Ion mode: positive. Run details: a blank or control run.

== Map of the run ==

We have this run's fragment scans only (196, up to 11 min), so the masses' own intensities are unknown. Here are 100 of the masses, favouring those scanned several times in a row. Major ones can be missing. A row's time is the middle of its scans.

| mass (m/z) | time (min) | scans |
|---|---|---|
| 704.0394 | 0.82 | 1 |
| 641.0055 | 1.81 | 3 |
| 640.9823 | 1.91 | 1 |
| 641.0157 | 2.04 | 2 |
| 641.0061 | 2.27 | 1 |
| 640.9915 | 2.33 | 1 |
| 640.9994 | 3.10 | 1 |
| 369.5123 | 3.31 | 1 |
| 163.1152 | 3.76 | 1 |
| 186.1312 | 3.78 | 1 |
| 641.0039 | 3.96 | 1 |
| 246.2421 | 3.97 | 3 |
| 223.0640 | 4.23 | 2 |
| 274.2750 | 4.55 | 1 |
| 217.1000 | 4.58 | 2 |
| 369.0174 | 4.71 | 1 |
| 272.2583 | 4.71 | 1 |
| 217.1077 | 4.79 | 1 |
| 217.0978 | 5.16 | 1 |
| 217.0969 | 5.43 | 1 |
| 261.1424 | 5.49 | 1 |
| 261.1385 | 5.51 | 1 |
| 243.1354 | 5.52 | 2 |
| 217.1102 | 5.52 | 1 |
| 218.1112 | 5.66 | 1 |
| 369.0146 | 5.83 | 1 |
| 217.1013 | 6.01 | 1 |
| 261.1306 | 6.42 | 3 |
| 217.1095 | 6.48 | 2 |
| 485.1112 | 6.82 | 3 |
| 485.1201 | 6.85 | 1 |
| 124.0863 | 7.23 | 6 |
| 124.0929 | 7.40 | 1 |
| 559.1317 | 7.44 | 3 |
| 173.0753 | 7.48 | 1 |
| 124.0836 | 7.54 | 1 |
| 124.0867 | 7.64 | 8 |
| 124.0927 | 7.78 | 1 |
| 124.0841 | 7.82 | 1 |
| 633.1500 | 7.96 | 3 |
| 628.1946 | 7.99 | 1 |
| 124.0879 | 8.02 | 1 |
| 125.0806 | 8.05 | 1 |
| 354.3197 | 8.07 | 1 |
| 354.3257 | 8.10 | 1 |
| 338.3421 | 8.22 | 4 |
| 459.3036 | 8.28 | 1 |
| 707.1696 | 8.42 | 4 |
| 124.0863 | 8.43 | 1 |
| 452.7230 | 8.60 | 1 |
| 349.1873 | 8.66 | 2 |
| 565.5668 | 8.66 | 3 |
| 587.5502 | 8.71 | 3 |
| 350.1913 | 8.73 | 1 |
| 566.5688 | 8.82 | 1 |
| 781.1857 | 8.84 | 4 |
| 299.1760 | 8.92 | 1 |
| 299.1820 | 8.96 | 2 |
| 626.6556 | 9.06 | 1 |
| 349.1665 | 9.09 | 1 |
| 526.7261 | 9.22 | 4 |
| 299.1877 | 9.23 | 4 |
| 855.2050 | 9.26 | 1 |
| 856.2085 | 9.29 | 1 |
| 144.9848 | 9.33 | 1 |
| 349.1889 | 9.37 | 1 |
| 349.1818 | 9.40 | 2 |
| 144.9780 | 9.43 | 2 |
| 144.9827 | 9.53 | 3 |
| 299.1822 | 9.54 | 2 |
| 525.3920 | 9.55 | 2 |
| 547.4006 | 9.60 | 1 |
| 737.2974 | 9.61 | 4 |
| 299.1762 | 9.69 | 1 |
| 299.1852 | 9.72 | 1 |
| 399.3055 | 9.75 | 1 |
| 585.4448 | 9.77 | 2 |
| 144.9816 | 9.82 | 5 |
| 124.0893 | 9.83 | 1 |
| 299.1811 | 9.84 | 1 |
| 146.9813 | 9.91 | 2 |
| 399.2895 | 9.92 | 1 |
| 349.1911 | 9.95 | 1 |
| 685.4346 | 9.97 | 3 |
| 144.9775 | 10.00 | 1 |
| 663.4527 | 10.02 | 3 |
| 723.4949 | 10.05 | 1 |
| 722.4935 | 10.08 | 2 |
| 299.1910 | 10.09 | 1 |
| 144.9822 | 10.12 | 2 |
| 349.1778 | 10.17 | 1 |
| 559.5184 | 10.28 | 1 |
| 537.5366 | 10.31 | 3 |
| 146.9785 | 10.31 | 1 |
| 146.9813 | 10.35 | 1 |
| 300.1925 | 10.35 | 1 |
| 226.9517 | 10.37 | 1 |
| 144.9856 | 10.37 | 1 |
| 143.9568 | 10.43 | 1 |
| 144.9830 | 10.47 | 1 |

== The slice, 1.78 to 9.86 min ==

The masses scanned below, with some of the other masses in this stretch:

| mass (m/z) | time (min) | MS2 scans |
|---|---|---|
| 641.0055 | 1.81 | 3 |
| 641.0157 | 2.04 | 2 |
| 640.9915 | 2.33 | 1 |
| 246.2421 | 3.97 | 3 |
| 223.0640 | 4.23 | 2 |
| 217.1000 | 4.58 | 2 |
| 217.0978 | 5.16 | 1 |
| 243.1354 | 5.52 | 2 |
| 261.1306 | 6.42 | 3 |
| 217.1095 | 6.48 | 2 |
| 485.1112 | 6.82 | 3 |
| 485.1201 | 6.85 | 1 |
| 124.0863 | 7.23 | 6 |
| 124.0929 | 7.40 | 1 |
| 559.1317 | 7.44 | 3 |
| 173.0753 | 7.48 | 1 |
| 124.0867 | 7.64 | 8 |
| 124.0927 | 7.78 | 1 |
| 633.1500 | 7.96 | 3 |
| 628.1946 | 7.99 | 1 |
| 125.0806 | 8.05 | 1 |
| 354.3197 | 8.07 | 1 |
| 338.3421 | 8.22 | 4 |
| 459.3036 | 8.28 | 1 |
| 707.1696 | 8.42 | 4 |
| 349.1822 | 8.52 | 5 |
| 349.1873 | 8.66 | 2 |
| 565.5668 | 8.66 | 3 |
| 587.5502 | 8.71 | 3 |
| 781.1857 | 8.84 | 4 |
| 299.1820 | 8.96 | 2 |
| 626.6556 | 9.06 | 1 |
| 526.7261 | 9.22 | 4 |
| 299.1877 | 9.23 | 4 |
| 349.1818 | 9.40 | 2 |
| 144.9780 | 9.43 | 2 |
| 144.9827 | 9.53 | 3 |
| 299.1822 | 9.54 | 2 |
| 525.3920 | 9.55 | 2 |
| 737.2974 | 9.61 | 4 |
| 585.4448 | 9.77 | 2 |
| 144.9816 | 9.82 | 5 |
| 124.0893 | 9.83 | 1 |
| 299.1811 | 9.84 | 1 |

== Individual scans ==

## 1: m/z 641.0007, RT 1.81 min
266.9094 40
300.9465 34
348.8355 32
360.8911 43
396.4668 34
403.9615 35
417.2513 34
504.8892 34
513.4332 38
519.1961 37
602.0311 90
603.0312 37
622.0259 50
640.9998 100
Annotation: Reads as inorganic or metal-containing ion.

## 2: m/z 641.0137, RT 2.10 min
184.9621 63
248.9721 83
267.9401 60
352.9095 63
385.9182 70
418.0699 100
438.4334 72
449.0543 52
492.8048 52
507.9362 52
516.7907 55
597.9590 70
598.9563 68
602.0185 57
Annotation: Reads as inorganic or metal-containing ion.

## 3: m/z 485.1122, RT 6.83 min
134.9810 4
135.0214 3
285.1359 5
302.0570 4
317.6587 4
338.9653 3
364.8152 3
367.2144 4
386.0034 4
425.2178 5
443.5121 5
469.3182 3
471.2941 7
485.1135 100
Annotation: Ion formula probably C23H21F3N2NaO3S+. This ion alone may not settle the call.

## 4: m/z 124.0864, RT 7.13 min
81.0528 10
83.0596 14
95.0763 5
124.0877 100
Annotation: The ion is C6H10N3+. This scan alone may not settle the call.

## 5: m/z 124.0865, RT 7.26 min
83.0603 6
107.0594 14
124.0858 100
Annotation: Precursor loses NH3 to 107.0594. The ion is C6H10N3+. This scan alone may not settle the call.

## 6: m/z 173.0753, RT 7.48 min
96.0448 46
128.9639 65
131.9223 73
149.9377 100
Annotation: Reads as inorganic or metal-containing ion. This scan alone may not settle the call.

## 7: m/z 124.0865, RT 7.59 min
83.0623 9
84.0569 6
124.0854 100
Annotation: The ion is C6H10N3+. This scan alone may not settle the call.

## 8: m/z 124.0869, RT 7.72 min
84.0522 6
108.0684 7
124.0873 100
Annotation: C6H10N3+; most likely C6H9N3 as [M+H]+. No structure assigned. This scan alone may not settle the call.
Chance of each structure: 1-cyclopropyl-3-methyl-1,2,4-triazole, Cc1ncn(C2CC2)n1 as [M+H]+ (22%); 3-(3-aminopyrazol-1-yl)propan-1-ol, Nc1ccn(CCCO)n1 as [M+H-H2O]+ (7%); 5-(azetidin-1-yl)-1H-pyrazole, c1cc(N2CCC2)[nH]n1 as [M+H]+ (3%); N-(1-ethylpyrazol-3-yl)methanimine, C=Nc1ccn(CC)n1 as [M+H]+ (3%); other (65%)

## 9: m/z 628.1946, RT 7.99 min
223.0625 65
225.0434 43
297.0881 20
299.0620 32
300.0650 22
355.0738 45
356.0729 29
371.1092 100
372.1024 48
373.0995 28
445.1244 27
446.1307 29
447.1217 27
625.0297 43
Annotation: Reads as siloxane background ion. This scan alone may not settle the call.

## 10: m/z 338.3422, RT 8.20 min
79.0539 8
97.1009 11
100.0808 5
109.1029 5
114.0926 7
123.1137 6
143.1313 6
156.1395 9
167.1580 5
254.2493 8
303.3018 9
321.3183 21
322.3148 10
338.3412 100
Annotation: Ion formula probably C22H44NO+.

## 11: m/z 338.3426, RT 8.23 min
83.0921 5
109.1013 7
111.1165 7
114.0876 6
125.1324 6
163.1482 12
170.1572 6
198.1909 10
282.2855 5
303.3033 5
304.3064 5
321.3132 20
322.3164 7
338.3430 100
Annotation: Probably FA 22:1 amide, C22H43NO, as [M+H]+.

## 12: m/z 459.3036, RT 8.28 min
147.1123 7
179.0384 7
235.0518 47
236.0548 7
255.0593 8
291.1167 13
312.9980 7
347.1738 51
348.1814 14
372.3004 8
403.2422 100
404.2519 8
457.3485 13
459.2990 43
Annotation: Ion formula probably C28H44O3P+. This scan alone may not settle the call.

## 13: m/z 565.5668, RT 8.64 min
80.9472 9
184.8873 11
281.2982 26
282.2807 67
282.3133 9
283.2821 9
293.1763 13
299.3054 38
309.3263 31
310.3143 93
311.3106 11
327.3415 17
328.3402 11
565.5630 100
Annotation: The ion is C36H73N2O2+. This scan alone may not settle the call.

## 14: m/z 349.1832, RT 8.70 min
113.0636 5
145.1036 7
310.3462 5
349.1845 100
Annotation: Ion formula probably C20H29O3S+.

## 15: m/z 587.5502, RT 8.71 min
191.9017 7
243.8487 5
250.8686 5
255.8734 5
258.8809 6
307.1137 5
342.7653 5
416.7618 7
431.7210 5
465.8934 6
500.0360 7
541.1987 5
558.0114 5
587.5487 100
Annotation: Reads as inorganic or metal-containing ion.

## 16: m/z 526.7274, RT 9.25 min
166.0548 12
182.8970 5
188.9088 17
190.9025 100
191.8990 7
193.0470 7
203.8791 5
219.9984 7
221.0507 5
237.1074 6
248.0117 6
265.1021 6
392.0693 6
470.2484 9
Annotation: Reads as inorganic or metal-containing ion.

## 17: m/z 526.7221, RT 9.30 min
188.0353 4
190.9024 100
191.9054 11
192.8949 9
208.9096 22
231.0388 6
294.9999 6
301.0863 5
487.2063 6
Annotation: Reads as inorganic or metal-containing ion.

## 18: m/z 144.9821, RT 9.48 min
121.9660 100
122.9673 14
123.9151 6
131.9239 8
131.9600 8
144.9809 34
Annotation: Ion formula probably C2H7ClO3P+. This scan alone may not settle the call. Some main peaks are unassigned, so the spectrum may be mixed.

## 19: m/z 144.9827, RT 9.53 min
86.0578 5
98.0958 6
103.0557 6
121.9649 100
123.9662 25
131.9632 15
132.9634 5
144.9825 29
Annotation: Reads as inorganic or metal-containing ion.

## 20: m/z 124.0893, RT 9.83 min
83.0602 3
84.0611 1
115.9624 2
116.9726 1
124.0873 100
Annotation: Ion formula probably C6H10N3+.

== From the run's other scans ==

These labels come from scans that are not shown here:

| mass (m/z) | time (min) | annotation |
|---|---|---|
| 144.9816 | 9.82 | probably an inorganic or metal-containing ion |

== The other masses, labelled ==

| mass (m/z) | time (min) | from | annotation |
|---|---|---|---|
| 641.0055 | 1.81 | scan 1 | probably an inorganic or metal-containing ion |
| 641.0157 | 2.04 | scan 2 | probably an inorganic or metal-containing ion |
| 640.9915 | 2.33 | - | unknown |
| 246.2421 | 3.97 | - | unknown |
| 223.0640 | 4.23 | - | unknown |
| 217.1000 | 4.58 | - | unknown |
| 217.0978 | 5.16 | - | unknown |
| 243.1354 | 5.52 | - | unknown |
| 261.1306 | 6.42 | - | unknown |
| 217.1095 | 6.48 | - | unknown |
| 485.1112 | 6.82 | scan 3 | tentatively C23H21F3N2NaO3S+ |
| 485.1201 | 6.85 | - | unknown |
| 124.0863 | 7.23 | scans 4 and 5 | probably C6H10N3+ |
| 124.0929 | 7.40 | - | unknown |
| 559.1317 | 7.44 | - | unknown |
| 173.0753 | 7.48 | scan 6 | probably an inorganic or metal-containing ion |
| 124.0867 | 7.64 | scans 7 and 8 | probably C6H9N3 [M+H]+ |
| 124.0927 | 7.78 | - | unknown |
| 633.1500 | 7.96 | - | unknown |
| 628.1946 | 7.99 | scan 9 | probably a siloxane background ion |
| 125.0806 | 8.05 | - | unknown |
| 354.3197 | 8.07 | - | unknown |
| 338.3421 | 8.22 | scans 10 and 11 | likely FA 22:1 amide, C22H43NO [M+H]+, usually a lab contaminant |
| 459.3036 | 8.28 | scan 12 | tentatively C28H44O3P+ |
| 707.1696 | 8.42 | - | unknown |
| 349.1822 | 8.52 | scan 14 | tentatively C20H29O3S+ |
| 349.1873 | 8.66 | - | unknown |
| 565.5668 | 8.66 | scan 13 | probably C36H73N2O2+ |
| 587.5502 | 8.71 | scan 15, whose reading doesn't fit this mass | unknown |
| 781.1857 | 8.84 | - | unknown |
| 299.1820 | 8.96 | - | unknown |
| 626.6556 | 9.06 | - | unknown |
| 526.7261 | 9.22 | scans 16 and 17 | probably an inorganic or metal-containing ion |
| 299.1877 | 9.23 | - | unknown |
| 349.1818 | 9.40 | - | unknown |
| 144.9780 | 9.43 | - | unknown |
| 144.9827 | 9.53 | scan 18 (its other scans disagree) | tentatively C2H7ClO3P+ (the spectrum may be mixed) |
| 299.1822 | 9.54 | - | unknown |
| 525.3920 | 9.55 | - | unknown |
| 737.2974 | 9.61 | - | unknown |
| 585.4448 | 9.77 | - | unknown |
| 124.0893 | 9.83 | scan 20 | tentatively C6H10N3+ |
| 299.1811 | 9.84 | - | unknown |